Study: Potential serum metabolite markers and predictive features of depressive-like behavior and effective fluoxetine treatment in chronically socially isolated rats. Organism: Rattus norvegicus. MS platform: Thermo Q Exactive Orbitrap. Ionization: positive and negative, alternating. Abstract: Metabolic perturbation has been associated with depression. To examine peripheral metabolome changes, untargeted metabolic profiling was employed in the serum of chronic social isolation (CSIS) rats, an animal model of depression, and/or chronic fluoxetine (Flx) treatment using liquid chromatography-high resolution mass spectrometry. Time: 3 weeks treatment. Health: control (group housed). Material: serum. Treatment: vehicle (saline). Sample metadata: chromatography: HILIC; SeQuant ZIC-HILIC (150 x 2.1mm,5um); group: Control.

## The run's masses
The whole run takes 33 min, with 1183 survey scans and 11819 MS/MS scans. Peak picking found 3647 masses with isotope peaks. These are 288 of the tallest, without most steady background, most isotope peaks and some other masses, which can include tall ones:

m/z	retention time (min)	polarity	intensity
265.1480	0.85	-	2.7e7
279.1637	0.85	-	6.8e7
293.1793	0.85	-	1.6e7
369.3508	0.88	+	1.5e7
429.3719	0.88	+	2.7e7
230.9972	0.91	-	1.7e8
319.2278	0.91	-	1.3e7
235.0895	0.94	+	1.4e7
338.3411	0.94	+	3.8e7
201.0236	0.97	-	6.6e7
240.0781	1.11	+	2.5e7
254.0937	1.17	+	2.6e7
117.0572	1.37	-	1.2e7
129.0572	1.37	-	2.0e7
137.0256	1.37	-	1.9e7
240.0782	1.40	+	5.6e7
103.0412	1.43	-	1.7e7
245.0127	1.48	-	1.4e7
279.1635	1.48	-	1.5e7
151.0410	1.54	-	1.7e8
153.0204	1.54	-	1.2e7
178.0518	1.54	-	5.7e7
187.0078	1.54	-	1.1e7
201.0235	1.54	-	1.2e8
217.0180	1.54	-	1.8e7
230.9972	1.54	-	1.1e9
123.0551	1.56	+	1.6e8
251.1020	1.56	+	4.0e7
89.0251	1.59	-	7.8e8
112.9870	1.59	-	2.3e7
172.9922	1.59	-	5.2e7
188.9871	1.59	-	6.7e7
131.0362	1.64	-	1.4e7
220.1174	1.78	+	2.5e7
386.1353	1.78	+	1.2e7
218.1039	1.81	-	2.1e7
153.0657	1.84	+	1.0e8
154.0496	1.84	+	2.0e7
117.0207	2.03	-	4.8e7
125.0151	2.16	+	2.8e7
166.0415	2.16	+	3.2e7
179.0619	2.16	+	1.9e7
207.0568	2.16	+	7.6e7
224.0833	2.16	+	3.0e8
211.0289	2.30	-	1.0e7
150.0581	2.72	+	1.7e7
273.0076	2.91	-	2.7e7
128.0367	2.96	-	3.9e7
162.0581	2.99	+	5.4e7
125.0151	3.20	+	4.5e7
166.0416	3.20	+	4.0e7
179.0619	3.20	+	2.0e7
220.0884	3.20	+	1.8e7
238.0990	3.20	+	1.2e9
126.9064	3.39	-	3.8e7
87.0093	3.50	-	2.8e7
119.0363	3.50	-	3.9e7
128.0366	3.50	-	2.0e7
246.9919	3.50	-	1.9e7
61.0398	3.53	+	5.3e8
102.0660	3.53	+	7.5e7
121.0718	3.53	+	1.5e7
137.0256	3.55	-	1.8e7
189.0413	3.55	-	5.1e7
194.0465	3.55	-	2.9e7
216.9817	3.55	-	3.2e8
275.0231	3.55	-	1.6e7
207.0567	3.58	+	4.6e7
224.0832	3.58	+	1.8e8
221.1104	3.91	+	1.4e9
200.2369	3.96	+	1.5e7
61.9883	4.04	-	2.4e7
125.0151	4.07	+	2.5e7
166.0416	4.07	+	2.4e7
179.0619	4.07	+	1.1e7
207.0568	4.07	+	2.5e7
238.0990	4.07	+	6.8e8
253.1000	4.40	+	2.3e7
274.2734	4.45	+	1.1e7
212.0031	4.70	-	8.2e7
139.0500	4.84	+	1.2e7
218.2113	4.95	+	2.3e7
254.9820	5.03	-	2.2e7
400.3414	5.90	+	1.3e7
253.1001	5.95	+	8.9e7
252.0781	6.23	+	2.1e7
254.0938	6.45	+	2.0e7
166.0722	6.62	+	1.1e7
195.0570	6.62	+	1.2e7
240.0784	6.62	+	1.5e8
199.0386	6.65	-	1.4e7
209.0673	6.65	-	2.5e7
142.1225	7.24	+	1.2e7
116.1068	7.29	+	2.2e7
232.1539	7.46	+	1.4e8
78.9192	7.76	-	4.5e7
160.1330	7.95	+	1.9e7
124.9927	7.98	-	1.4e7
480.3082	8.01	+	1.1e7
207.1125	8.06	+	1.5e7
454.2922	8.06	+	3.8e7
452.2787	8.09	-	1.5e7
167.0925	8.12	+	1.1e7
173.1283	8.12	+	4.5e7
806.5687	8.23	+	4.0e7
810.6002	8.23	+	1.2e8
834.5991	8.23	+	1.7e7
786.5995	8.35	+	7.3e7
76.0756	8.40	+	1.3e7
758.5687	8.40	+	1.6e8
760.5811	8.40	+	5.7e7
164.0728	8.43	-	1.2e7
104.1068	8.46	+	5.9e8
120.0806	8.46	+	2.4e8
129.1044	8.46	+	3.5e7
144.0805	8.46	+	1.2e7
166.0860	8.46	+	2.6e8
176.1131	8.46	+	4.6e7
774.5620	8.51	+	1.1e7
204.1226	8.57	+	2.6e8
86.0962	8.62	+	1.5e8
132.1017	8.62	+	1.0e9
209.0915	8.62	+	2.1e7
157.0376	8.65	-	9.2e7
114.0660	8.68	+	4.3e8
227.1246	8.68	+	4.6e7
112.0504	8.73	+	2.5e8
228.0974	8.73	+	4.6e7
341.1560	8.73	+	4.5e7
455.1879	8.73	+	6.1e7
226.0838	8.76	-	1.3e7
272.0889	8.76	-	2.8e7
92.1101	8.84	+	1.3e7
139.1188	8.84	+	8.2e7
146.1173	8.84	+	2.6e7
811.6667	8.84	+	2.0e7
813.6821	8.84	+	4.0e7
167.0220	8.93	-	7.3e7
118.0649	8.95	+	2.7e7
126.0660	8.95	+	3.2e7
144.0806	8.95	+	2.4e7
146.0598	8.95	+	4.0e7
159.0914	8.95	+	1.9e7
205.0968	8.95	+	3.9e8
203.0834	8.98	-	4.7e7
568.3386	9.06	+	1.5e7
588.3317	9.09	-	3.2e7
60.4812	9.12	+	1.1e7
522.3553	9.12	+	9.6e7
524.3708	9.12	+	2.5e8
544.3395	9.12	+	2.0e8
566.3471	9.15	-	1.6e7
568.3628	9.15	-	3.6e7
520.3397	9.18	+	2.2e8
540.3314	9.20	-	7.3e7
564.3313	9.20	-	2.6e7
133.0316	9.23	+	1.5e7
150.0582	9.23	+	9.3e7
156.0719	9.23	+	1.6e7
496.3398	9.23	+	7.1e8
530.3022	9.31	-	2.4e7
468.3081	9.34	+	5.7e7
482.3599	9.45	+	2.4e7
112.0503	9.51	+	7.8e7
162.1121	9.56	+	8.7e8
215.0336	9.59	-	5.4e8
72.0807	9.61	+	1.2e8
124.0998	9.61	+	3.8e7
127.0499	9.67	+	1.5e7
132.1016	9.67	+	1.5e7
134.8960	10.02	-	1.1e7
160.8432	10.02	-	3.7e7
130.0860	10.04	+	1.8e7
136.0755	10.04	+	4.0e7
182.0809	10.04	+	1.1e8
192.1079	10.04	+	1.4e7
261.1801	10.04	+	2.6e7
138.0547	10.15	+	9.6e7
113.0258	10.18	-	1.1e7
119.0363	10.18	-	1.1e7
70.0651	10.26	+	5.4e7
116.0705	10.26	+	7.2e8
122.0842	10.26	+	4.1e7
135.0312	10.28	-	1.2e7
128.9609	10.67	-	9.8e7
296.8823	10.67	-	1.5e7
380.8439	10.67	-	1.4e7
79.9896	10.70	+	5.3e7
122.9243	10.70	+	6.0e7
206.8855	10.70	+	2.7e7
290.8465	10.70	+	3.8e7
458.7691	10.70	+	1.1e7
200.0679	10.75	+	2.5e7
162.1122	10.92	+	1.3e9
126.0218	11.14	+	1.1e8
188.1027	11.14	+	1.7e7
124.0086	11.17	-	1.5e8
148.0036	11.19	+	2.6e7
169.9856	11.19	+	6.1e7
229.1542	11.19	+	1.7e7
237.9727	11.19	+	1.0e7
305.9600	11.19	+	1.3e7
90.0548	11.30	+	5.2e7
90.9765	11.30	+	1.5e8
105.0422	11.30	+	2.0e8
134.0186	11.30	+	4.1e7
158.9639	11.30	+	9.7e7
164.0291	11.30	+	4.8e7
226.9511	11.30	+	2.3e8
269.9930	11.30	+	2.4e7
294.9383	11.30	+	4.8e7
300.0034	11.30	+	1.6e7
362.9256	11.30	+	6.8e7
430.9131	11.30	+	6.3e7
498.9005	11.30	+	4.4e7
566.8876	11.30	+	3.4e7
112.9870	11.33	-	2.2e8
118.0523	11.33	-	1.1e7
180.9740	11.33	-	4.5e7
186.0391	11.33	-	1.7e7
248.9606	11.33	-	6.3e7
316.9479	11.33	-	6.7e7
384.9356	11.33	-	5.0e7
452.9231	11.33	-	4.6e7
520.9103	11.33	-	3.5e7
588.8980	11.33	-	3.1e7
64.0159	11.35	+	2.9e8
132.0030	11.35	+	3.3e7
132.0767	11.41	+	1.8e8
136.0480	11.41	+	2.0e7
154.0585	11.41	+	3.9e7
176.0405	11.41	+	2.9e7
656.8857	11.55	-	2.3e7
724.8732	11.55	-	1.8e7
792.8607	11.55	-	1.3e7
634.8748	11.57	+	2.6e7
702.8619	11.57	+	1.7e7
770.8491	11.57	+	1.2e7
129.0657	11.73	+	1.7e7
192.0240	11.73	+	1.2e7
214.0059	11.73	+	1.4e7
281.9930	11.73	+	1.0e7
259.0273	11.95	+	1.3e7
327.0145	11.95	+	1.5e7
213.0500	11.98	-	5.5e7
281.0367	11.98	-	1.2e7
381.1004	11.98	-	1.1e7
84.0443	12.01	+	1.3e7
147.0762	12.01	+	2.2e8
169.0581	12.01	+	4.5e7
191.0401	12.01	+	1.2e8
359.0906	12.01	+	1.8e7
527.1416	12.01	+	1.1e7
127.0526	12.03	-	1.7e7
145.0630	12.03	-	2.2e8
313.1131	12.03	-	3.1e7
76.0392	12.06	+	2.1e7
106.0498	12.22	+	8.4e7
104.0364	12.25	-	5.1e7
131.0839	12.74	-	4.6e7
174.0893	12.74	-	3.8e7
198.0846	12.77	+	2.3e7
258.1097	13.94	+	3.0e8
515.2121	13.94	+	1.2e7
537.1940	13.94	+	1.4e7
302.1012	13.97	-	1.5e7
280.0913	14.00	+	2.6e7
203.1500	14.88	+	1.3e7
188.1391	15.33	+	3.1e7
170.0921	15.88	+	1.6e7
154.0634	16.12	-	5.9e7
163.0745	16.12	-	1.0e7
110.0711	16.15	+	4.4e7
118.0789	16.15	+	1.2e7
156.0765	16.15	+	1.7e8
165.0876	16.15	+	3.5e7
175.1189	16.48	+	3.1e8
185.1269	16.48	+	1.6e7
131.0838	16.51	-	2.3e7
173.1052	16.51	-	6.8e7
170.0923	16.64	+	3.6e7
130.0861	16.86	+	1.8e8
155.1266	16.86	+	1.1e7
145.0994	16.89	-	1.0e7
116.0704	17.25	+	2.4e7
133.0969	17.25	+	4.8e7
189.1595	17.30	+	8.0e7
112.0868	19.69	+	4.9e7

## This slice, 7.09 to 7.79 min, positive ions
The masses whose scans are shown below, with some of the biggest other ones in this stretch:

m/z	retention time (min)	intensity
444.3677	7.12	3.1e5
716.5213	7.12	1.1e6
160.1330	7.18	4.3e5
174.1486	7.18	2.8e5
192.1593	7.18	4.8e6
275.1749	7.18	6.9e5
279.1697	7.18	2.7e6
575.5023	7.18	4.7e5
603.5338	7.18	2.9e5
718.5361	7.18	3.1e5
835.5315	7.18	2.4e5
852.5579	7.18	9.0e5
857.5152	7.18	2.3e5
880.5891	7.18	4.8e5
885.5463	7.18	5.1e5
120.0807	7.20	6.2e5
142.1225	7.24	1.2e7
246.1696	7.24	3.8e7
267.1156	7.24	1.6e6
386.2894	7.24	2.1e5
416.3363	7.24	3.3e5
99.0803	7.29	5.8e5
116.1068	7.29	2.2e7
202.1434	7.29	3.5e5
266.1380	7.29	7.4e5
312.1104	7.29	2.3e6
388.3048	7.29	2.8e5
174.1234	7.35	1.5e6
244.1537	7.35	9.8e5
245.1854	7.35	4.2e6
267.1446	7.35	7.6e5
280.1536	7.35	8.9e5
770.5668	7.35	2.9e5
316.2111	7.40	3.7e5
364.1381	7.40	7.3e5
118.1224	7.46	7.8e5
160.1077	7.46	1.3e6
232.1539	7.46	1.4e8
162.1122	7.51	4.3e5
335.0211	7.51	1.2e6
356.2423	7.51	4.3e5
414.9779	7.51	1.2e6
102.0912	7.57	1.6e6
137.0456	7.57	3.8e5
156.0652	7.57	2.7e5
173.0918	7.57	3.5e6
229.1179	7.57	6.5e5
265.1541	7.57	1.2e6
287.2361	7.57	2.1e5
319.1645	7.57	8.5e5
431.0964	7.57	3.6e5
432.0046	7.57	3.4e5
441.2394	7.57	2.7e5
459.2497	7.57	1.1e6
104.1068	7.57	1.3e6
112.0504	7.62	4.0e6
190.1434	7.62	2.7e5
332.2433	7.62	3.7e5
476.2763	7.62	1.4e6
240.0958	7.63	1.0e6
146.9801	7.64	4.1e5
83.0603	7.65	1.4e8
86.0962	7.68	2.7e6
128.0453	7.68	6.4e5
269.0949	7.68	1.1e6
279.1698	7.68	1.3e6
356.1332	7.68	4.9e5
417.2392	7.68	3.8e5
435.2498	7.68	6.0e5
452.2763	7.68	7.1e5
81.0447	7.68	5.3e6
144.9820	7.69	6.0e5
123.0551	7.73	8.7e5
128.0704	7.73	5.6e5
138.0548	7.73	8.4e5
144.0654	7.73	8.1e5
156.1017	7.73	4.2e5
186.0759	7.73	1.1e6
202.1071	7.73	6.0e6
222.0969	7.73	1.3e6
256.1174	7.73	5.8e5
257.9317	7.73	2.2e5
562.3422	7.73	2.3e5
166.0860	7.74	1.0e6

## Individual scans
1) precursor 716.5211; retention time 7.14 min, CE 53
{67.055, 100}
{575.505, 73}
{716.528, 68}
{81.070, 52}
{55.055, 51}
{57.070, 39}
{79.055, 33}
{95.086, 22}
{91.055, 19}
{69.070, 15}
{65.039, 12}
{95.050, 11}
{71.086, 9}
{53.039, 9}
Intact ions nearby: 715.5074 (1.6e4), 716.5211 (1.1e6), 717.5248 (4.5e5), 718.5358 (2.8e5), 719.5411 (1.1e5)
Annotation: Lipid: PE 34:2 (C39H74NO8P, [M+H]+). Sum composition; the individual chains are not resolved.
Peak formulas, by exact mass:
716.528 precursor
575.505 C37H67O4+
95.086 C7H11+
95.050 C6H7O+
91.055 C7H7+
81.070 C6H9+
79.055 C6H7+
71.086 C5H11+
69.070 C5H9+
67.055 C5H7+
65.039 C5H5+
57.070 C4H9+
55.055 C4H7+
53.039 C4H5+

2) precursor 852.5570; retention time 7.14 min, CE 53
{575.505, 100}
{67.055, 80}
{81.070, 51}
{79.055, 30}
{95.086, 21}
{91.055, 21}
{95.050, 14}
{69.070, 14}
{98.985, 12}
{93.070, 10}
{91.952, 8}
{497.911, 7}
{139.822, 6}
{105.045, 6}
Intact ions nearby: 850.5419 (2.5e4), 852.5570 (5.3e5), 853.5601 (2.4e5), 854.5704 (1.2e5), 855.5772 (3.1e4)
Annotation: Lipid: PI 34:2 (C43H79O13P, [M+NH4]+). Only the total of carbons and double bonds is known.
Peak formulas, by exact mass:
575.505 C37H67O4+
98.985 H4O4P+
95.086 C7H11+
95.050 C6H7O+
93.070 C7H9+
91.055 C7H7+
81.070 C6H9+
79.055 C6H7+
69.070 C5H9+
67.055 C5H7+

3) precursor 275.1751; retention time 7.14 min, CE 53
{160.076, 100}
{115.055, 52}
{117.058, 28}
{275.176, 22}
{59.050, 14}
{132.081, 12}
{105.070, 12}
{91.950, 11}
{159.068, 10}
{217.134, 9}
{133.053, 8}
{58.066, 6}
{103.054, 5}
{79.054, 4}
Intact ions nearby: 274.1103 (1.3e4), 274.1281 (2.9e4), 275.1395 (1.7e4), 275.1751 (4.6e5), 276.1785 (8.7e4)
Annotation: Ion formula C16H23N2O2+; adduct and structure open. Likely class: Indoles and derivatives.
Peak formulas, by exact mass:
275.176 precursor
217.134 C13H17N2O+ loss of C3H6O
160.076 C10H10NO+
132.081 C9H10N+
117.058 C8H7N+•
115.055 C9H7+
105.070 C8H9+
103.054 C8H7+
79.054 C6H7+
59.050 C3H7O+
58.066 C3H8N+

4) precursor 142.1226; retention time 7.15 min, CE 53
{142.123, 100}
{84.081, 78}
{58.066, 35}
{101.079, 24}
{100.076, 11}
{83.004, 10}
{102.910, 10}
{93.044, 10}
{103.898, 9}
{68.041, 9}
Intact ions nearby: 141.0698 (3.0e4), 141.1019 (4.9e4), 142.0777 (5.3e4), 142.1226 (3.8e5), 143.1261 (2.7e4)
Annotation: Ion formula C8H16NO+; adduct and structure open.
Peak formulas, by exact mass:
142.123 precursor
100.076 C5H10NO+ loss of C3H6
84.081 C5H10N+ loss of C3H6O
58.066 C3H8N+ loss of C5H8O

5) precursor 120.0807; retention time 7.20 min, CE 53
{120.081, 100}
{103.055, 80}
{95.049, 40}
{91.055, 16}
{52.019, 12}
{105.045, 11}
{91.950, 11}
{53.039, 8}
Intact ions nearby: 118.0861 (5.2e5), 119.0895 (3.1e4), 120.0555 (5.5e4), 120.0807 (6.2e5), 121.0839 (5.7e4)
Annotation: Ion formula C8H10N+; adduct and structure open. May be an in-source fragment.
Peak formulas, by exact mass:
120.081 precursor
103.055 C8H7+ loss of NH3
91.055 C7H7+ loss of CH3N
53.039 C4H5+ loss of C4H5N
52.019 C3H2N+ loss of C5H8

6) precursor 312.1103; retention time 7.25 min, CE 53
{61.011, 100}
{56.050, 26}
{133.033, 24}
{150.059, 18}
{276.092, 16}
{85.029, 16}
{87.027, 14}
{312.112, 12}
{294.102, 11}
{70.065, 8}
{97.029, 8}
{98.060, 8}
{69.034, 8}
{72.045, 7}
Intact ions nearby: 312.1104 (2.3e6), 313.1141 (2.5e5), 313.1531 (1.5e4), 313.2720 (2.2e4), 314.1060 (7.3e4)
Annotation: C11H22NO7S+; most likely C11H21NO7S as [M+H]+. No structure assigned.
Peak formulas, by exact mass:
312.112 precursor
294.102 C11H20NO6S+ loss of H2O
150.059 C5H12NO2S+
133.033 C5H9O2S+
98.060 C5H8NO+
97.029 C5H5O2+
87.027 C4H7S+
85.029 C4H5O2+
72.045 C3H6NO+
70.065 C4H8N+
69.034 C4H5O+
61.011 C2H5S+
56.050 C3H6N+

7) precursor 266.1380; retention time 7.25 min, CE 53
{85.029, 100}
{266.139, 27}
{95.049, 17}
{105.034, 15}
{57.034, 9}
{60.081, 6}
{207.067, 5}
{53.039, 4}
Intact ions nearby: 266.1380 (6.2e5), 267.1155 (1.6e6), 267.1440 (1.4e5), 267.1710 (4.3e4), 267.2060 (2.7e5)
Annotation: Ion formula C14H20NO4+; adduct and structure open.
Peak formulas, by exact mass:
266.139 precursor
207.067 C11H11O4+ loss of C3H9N
105.034 C7H5O+
95.049 C6H7O+
85.029 C4H5O2+
60.081 C3H10N+
57.034 C3H5O+
53.039 C4H5+

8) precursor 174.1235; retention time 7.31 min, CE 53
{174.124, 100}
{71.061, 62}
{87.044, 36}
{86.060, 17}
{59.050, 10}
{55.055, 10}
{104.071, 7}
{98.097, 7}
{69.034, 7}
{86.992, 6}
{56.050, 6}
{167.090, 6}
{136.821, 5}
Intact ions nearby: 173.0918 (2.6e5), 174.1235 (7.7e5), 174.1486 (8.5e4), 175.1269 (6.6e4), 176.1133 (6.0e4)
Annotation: C7H16N3O2+; most likely C7H15N3O2 as [M+H]+. No structure assigned.
Peak formulas, by exact mass:
174.124 precursor
104.071 C4H10NO2+ loss of C3H6N2
98.097 C6H12N+ loss of CH4N2O2
87.044 C4H7O2+ loss of C3H9N3
86.060 C4H8NO+ loss of C3H8N2O
71.061 C3H7N2+
69.034 C4H5O+
59.050 C3H7O+
56.050 C3H6N+
55.055 C4H7+
Possible structures for C7H15N3O2 [M+H]+ (probability):
4-[[amino(dimethylamino)methylidene]amino]butanoic acid, CN(C)C(N)=NCCCC(=O)O (8%)
CN=C(NC)NCCCC(=O)O (in silico) (7%)
other (85%)

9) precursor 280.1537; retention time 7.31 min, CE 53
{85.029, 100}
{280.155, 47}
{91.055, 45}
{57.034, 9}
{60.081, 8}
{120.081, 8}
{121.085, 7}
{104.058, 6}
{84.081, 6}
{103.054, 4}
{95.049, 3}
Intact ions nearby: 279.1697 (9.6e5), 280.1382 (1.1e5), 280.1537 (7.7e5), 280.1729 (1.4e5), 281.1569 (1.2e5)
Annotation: Ion formula C15H22NO4+; adduct and structure open. Likely class: Fatty Acyls.
Peak formulas, by exact mass:
280.155 precursor
120.081 C8H10N+
91.055 C7H7+
85.029 C4H5O2+
84.081 C5H10N+
60.081 C3H10N+
57.034 C3H5O+

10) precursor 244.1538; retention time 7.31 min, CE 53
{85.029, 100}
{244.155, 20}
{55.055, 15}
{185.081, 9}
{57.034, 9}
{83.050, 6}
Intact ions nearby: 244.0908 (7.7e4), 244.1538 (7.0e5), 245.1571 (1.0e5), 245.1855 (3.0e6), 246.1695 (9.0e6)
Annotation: [M]+ of CAR 5:1, C12H22NO4; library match, given at the level the spectrum supports.
Peak formulas, by exact mass:
244.155 precursor
85.029 C4H5O2+
83.050 C5H7O+
57.034 C3H5O+
55.055 C4H7+

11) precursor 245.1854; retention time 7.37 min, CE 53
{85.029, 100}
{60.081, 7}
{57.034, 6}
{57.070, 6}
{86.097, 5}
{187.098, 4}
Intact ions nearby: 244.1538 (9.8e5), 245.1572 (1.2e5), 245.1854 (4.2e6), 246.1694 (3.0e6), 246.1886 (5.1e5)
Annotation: Ion formula C12H25N2O3+; adduct and structure open.
Peak formulas, by exact mass:
86.097 C5H12N+
85.029 C4H5O2+
60.081 C3H10N+
57.070 C4H9+
57.034 C3H5O+

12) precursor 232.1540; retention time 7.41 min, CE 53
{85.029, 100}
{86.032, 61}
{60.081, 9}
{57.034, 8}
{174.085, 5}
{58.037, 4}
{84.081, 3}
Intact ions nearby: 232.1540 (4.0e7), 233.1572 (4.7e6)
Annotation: CAR 4:0, C11H21NO4, [M+H]+ (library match). (acylcarnitine).
Peak formulas, by exact mass:
85.029 C4H5O2+
84.081 C5H10N+
60.081 C3H10N+
57.034 C3H5O+

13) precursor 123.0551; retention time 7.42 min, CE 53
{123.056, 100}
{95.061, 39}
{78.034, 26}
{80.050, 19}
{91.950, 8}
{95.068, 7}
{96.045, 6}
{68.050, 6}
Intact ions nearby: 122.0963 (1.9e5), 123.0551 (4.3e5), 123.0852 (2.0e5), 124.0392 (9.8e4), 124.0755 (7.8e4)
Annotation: C6H7N2O+; most likely C6H6N2O as [M+H]+. No structure assigned.
Peak formulas, by exact mass:
123.056 precursor
96.045 C5H6NO+ loss of HCN
95.061 C5H7N2+ loss of CO
80.050 C5H6N+ loss of HNCO
78.034 C5H4N+ loss of CH3NO
68.050 C4H6N+ loss of C2HNO
Possible structures for C6H6N2O [M+H]+ (probability):
Nicotinamide, NC(=O)c1cccnc1 (7%)
2-amino-4-iminocyclohexa-2,5-dien-1-one, N=C1C=CC(=O)C(N)=C1 (6%)
Isonicotinamide, NC(=O)c1ccncc1 (6%)
4,5-dihydro-1H-pyrrolo[3,4-b]pyrrol-6-one, O=C1NCc2cc[nH]c21 (3%)
other (78%)

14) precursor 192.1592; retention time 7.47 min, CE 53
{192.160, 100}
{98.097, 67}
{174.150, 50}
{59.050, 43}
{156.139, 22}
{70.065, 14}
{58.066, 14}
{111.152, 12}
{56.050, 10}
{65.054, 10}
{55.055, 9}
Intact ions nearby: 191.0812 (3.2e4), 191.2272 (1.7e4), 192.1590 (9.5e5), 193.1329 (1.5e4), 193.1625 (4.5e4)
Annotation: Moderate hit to Triisopropanolamine, CC(O)CN(CC(C)O)CC(C)O; C9H21NO3 as [M+H]+. The formula is firmer than the structure.
Peak formulas, by exact mass:
192.160 precursor
174.150 C9H20NO2+ loss of H2O
156.139 C9H18NO+ loss of 2 H2O
98.097 C6H12N+
70.065 C4H8N+
59.050 C3H7O+
58.066 C3H8N+
56.050 C3H6N+
55.055 C4H7+

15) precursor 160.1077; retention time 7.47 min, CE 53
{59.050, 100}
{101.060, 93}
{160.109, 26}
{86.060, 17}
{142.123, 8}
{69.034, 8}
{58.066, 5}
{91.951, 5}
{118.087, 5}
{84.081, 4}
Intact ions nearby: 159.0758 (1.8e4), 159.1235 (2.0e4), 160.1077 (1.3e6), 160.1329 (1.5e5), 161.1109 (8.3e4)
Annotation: C6H14N3O2+; most likely C6H13N3O2 as [M+H]+. No structure assigned. Likely class: Carboxylic acids and derivatives.
Peak formulas, by exact mass:
160.109 precursor
118.087 C5H12NO2+ loss of CH2N2
101.060 C5H9O2+ loss of CH5N3
86.060 C4H8NO+ loss of C2H6N2O
84.081 C5H10N+ loss of CH4N2O2
69.034 C4H5O+ loss of C2H9N3O
59.050 C3H7O+
58.066 C3H8N+
Possible structures for C6H13N3O2 [M+H]+ (probability):
Guanidinobutyric acid methyl ester, COC(=O)CCCNC(=N)N (49%)
other (51%)

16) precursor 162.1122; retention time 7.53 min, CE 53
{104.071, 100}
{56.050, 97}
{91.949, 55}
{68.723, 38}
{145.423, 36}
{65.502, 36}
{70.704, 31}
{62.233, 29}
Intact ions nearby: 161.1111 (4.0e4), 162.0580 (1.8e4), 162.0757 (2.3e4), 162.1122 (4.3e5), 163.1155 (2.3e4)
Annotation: Ion formula C7H16NO3+; adduct and structure open. Some main peaks are unassigned, so the spectrum may be mixed.

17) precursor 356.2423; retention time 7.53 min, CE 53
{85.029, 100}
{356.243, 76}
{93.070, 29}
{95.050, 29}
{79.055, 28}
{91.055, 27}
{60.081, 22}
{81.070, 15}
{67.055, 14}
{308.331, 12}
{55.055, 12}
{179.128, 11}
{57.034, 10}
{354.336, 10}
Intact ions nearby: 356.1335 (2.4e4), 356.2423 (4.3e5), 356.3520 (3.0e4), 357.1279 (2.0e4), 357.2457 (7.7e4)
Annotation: CAR 12:2;O, C19H33NO5, [M+H]+; acylcarnitine by its class-specific fragments.
Peak formulas, by exact mass:
356.243 precursor
179.128 C8H19O4+
95.050 C6H7O+
93.070 C7H9+
91.055 C7H7+
85.029 C4H5O2+
81.070 C6H9+
79.055 C6H7+
67.055 C5H7+
60.081 C3H10N+
57.034 C3H5O+
55.055 C4H7+

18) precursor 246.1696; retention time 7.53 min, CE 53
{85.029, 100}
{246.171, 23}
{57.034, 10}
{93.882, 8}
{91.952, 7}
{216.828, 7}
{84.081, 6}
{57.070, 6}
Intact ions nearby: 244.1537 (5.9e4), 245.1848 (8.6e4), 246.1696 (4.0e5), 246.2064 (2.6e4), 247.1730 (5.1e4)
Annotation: Ion formula C12H24NO4+; adduct and structure open. Likely class: Fatty Acyls.
Peak formulas, by exact mass:
246.171 precursor
85.029 C4H5O2+
84.081 C5H10N+
57.070 C4H9+
57.034 C3H5O+

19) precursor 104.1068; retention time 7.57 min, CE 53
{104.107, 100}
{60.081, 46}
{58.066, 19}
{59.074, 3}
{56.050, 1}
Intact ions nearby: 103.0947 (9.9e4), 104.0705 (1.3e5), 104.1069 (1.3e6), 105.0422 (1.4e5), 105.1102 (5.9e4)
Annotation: [M]+ of C5H14NO; a weak lead is Choline, C[N+](C)(C)CCO or something close to it. Likely class: Organonitrogen compounds.
Peak formulas, by exact mass:
104.107 precursor
60.081 C3H10N+ loss of C2H4O
58.066 C3H8N+ loss of C2H6O
Possible structures for C5H14NO [M]+ (probability):
Choline, C[N+](C)(C)CCO (47%)
other (53%)

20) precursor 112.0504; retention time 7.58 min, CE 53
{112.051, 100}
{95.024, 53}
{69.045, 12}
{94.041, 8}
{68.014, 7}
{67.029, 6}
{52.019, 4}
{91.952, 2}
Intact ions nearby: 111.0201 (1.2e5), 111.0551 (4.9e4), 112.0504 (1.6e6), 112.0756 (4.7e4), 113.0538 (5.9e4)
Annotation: [M+H]+ of Cytosine (C4H5N3O); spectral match. Nc1ccnc(=O)[nH]1. Class: Organoheterocyclic compounds > Diazines.
Peak formulas, by exact mass:
112.051 precursor
95.024 C4H3N2O+ loss of NH3
94.041 C4H4N3+ loss of H2O
69.045 C3H5N2+ loss of HNCO
68.014 C3H2NO+ loss of CH4N2
67.029 C3H3N2+ loss of CH3NO
52.019 C3H2N+ loss of CH4N2O

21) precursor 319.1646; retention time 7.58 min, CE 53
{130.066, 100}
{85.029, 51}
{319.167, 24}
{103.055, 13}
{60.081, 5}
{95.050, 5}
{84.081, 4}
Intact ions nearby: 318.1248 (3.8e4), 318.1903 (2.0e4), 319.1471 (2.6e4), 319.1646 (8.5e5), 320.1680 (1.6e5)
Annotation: [M+H]+ of C17H22N2O4; best candidate, uncertain: C[N+](C)(C)CC(CC(=O)[O-])OC(=O)Cc1c[nH]c2ccccc12.
Peak formulas, by exact mass:
319.167 precursor
130.066 C9H8N+
103.055 C8H7+
95.050 C6H7O+
85.029 C4H5O2+
84.081 C5H10N+
60.081 C3H10N+
Possible structures for C17H22N2O4 [M+H]+ (probability):
C[N+](C)(C)CC(CC(=O)[O-])OC(=O)Cc1c[nH]c2ccccc12 (60%)
C[N+](C)(C)CC(CC(=O)[O-])OC(=O)Cn1ccc2ccccc21 (in silico) (4%)
other (36%)

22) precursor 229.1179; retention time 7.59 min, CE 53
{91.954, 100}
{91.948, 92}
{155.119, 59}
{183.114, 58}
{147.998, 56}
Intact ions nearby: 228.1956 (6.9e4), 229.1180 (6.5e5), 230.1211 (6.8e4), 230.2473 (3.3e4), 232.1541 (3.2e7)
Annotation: Ion formula C10H17N2O4+; adduct and structure open. A better scan would help confirm this. Some main peaks are unassigned, so the spectrum may be mixed.

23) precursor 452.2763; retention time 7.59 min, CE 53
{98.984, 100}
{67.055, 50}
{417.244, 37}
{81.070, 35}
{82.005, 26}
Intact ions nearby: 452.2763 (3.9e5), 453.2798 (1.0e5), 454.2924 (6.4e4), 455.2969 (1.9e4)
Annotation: Tentatively the lipid PE O-16:1 (C21H42NO7P, [M+H]+).
Peak formulas, by exact mass:
98.984 H4O4P+
81.070 C6H9+
67.055 C5H7+

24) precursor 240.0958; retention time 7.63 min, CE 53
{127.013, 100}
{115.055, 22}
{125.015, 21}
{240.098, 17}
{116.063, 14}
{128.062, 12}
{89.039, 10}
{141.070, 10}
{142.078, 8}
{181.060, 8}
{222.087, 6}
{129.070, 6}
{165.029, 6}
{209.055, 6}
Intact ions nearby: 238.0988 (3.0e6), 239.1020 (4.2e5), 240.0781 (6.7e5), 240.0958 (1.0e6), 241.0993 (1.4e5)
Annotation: Ion formula C13H17ClNO+; adduct and structure open. What was isolated is the M+2 isotope of that ion.

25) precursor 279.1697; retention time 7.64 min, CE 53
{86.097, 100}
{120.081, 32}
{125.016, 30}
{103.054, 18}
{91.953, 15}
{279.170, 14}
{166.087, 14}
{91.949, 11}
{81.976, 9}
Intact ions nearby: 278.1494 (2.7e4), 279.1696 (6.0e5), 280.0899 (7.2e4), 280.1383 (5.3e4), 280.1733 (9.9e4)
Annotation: [M+H]+ of C15H22N2O3; a weak lead is H-Leu-Phe-OH, CC(C)CC(N)C(=O)NC(Cc1ccccc1)C(=O)O or something close to it. Likely class: Carboxylic acids and derivatives.
Peak formulas, by exact mass:
279.170 precursor
166.087 C9H12NO2+
120.081 C8H10N+
103.054 C8H7+
86.097 C5H12N+

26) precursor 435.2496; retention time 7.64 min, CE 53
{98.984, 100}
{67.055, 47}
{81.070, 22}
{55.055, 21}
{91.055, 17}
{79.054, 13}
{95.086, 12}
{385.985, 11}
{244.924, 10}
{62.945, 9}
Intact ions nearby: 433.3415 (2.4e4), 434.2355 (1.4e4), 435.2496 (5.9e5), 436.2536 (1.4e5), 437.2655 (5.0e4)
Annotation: Ion formula probably C21H40O7P+. Another ion of the same compound would help confirm this.
Peak formulas, by exact mass:
98.984 H4O4P+
95.086 C7H11+
91.055 C7H7+
81.070 C6H9+
79.054 C6H7+
67.055 C5H7+
55.055 C4H7+

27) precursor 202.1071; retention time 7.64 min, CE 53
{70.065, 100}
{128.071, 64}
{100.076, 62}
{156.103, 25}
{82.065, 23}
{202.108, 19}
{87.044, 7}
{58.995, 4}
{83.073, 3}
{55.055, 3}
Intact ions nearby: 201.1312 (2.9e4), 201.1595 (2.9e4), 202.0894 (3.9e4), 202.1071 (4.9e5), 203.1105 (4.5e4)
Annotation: Ion formula C9H16NO4+; adduct and structure open.
Peak formulas, by exact mass:
202.108 precursor
156.103 C8H14NO2+ loss of CH2O2
128.071 C6H10NO2+ loss of C3H6O2
100.076 C5H10NO+
87.044 C4H7O2+
82.065 C5H8N+
70.065 C4H8N+

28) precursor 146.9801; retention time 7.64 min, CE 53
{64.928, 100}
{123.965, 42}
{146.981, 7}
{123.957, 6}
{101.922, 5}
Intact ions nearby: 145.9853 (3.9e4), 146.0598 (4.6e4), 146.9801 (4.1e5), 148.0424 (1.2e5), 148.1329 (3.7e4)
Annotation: Reads as inorganic or metal-containing ion.

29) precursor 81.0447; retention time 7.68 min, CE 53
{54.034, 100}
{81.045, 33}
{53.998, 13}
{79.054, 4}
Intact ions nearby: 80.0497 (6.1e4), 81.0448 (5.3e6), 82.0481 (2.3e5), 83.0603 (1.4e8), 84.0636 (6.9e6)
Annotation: C4H5N2+; most likely C4H4N2 as [M+H]+. No structure assigned. A better scan would help confirm this.
Peak formulas, by exact mass:
81.045 precursor
54.034 C3H4N+ loss of HCN
Possible structures for C4H4N2 [M+H]+ (probability):
Pyrimidine, c1cncnc1 (33%)
Pyrazine, c1cnccn1 (19%)
Pyridazine, c1ccnnc1 (7%)
other (41%)

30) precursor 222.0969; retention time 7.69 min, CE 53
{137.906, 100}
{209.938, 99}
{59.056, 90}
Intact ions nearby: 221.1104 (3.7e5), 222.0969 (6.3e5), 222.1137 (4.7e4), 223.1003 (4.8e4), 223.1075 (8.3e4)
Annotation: Ion formula probably C8H16NO6+. A better scan would help confirm this. Some main peaks are unassigned, so the spectrum may be mixed.

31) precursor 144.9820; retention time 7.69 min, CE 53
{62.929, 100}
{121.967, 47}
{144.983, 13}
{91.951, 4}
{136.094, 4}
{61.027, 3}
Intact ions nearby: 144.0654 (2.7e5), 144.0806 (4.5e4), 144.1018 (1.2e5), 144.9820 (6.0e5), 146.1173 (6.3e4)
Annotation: Reads as inorganic or metal-containing ion.

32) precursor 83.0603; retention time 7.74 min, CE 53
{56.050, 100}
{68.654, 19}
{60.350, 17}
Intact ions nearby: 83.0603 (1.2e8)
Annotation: C4H7N2+; most likely C4H6N2 as [M+H]+. No structure assigned. A better scan would help confirm this.
Peak formulas, by exact mass:
56.050 C3H6N+ loss of HCN
Possible structures for C4H6N2 [M+H]+ (probability):
Fomepizole, Cc1cn[nH]c1 (34%)
4-methylimidazole, Cc1cnc[nH]1 (6%)
other (60%)

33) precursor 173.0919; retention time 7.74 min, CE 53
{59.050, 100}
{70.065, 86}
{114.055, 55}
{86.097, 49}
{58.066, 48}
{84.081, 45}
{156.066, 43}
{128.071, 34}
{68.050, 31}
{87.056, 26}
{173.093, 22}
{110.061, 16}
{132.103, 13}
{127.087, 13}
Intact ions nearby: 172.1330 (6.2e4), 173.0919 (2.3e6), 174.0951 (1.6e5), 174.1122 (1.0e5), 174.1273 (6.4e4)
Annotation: [M+H]+ of C7H12N2O3; best candidate, uncertain: prop-2-enyl (2S)-2,4-diamino-4-oxobutanoate, C=CCOC(=O)C(N)CC(N)=O.
Peak formulas, by exact mass:
173.093 precursor
156.066 C7H10NO3+ loss of NH3
128.071 C6H10NO2+ loss of CH3NO
127.087 C6H11N2O+ loss of CH2O2
114.055 C5H8NO2+ loss of C2H5NO
110.061 C6H8NO+ loss of CH5NO2
87.056 C3H7N2O+ loss of C4H6O2
86.097 C5H12N+ loss of C2HNO3
84.081 C5H10N+ loss of C2H3NO3
70.065 C4H8N+
68.050 C4H6N+
59.050 C3H7O+
58.066 C3H8N+
Possible structures for C7H12N2O3 [M+H]+ (probability):
prop-2-enyl (2S)-2,4-diamino-4-oxobutanoate, C=CCOC(=O)C(N)CC(N)=O (54%)
4-amino-4-oxo-2-(prop-2-enylamino)butanoic acid, C=CCNC(CC(N)=O)C(=O)O (4%)
other (42%)

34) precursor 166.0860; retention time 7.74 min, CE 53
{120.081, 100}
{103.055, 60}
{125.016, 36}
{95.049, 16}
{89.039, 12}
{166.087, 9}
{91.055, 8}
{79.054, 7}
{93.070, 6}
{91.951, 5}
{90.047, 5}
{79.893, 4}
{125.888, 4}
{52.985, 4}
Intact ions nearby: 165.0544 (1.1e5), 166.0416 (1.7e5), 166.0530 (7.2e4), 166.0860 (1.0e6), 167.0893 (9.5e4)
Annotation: [M+H]+ of C9H11NO2; probably Phenylalanine, NC(Cc1ccccc1)C(=O)O or a near isomer.
Peak formulas, by exact mass:
166.087 precursor
120.081 C8H10N+ loss of CH2O2
103.055 C8H7+ loss of CH5NO2
95.049 C6H7O+ loss of C3H5NO
93.070 C7H9+ loss of C2H3NO2
91.055 C7H7+ loss of C2H5NO2
89.039 C7H5+ loss of C2H7NO2
79.054 C6H7+ loss of C3H5NO2
Possible structures for C9H11NO2 [M+H]+ (probability):
Phenylalanine, NC(Cc1ccccc1)C(=O)O (46%)
other (54%)

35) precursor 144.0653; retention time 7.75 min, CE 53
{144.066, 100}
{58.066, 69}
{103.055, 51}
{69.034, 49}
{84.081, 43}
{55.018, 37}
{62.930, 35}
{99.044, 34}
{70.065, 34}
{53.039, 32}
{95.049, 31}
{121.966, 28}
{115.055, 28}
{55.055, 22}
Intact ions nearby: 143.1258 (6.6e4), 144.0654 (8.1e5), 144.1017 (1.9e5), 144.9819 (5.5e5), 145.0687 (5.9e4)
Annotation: Ion formula C6H10NO3+; adduct and structure open.
Peak formulas, by exact mass:
144.066 precursor
99.044 C5H7O2+ loss of CH3NO
70.065 C4H8N+ loss of C2H2O3
69.034 C4H5O+ loss of C2H5NO2
58.066 C3H8N+ loss of C3H2O3
55.055 C4H7+ loss of C2H3NO3
55.018 C3H3O+ loss of C3H7NO2
53.039 C4H5+ loss of C2H5NO3
Possible structures for C6H9NO3 [M+H]+ (probability):
O=C1CCCC(C(=O)O)N1 (8%)
6-amino-3,8-dioxatricyclo[5.1.0.02,4]octan-5-ol, NC1C(O)C2OC2C2OC12 (4%)
other (88%)

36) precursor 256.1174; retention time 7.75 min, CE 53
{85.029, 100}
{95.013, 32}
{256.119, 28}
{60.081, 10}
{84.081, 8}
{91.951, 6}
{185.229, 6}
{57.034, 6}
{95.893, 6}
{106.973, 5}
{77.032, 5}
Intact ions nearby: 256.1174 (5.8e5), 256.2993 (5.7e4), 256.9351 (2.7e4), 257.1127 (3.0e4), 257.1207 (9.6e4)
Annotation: Candidate ion formulas, none certain: C12H18NO5+ 0.82. If C12H18NO5+: assigned ions: 95.013 C5H3O2+, 85.029 C4H5O2+, 84.081 C5H10N+, 60.081 C3H10N+, 57.034 C3H5O+.

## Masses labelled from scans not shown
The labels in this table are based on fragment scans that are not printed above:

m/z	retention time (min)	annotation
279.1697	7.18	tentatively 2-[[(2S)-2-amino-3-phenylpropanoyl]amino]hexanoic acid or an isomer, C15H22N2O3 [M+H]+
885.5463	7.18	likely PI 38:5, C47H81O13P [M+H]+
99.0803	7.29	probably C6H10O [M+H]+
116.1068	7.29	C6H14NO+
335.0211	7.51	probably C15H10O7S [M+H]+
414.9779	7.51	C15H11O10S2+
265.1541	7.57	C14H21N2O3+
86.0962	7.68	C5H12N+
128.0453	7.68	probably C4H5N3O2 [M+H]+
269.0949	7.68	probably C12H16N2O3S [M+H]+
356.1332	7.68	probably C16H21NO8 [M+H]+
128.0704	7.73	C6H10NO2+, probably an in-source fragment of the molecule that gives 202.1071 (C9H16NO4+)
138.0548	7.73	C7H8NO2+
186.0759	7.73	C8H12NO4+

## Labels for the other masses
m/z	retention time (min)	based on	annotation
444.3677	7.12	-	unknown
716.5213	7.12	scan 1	PE 34:2, C39H74NO8P [M+H]+
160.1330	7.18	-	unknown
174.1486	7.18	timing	probably [M+H-H2O]+ of the molecule that gives 192.1593 (tentatively Triisopropanolamine or an isomer), usually a lab contaminant
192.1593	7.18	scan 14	tentatively Triisopropanolamine or an isomer, C9H21NO3 [M+H]+, usually a lab contaminant
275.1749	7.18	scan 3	C16H23N2O2+
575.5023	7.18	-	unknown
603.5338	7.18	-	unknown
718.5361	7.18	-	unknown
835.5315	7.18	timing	probably [M+H]+ of the molecule that gives 852.5579 (PI 34:2)
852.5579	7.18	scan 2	PI 34:2, C43H79O13P [M+NH4]+
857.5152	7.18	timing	probably [M+Na]+ of the molecule that gives 852.5579 (PI 34:2)
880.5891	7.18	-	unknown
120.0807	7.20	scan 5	C8H10N+
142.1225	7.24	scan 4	C8H16NO+
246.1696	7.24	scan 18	C12H24NO4+
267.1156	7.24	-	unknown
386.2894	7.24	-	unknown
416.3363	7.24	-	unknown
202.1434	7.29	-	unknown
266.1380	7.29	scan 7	C14H20NO4+
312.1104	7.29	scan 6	probably C11H21NO7S [M+H]+
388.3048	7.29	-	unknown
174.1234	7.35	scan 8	probably C7H15N3O2 [M+H]+
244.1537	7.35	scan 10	putatively CAR 5:1, C12H22NO4 [M]+
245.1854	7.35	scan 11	C12H25N2O3+
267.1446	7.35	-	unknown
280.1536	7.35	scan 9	C15H22NO4+
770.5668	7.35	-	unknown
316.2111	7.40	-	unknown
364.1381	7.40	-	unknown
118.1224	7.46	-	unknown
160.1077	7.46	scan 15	probably C6H13N3O2 [M+H]+
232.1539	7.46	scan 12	putatively CAR 4:0, C11H21NO4 [M+H]+
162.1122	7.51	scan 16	probably C7H16NO3+ (the spectrum may be mixed)
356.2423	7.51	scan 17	CAR 12:2;O, C19H33NO5 [M+H]+
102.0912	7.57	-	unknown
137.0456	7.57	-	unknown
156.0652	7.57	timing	probably [M+H-NH3]+ of the molecule that gives 173.0918 (tentatively prop-2-enyl (2S)-2,4-diamino-4-oxobutanoate)
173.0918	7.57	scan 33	tentatively prop-2-enyl (2S)-2,4-diamino-4-oxobutanoate, C7H12N2O3 [M+H]+
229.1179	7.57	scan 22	probably C10H17N2O4+ (the spectrum may be mixed)
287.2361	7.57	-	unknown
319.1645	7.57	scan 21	tentatively C[N+](C)(C)CC(CC(=O)[O-])OC(=O)Cc1c[nH]c2ccccc12, C17H22N2O4 [M+H]+
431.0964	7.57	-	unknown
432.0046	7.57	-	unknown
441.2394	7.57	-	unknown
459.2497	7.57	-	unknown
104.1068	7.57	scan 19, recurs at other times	tentatively Choline or an isomer, C5H14NO [M]+ (perhaps background, or a peak's tail)
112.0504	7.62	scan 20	putatively Cytosine, C4H5N3O [M+H]+
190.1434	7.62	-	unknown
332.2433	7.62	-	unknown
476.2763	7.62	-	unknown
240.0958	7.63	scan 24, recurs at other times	perhaps an isotope peak of C13H17ClNO+ (perhaps background, or a peak's tail)
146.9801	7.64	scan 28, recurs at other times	probably an inorganic or metal-containing ion (perhaps background, or a peak's tail)
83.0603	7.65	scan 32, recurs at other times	probably C4H6N2 [M+H]+ (perhaps background, or a peak's tail)
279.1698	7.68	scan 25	tentatively H-Leu-Phe-OH or an isomer, C15H22N2O3 [M+H]+
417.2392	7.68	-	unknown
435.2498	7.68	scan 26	tentatively C21H40O7P+
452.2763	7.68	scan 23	tentatively PE O-16:1, C21H42NO7P [M+H]+
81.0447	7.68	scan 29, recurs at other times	probably C4H4N2 [M+H]+ (perhaps background, or a peak's tail)
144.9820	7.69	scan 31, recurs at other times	probably an inorganic or metal-containing ion (perhaps background, or a peak's tail)
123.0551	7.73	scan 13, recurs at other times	probably C6H6N2O [M+H]+ (perhaps background, or a peak's tail)
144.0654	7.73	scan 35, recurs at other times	C6H10NO3+ (perhaps background, or a peak's tail)
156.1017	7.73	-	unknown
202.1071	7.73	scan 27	C9H16NO4+
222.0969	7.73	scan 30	tentatively C8H16NO6+ (the spectrum may be mixed)
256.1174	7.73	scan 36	unknown
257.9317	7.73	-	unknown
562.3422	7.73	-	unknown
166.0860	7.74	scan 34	likely Phenylalanine or an isomer, C9H11NO2 [M+H]+

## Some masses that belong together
- At 7.18 min, 3 masses probably come from one molecule, PI 34:2 (C43H79O13P): 852.5579 [M+NH4]+, 835.5315 [M+H]+ and 857.5152 [M+Na]+.
- At 7.18 min, 2 masses probably come from one molecule, tentatively Triisopropanolamine or an isomer (C9H21NO3), usually a lab contaminant: 192.1593 [M+H]+ and 174.1486 [M+H-H2O]+.
- At 7.57 min, 2 masses probably come from one molecule, tentatively prop-2-enyl (2S)-2,4-diamino-4-oxobutanoate (C7H12N2O3): 173.0918 [M+H]+ and 156.0652 [M+H-NH3]+.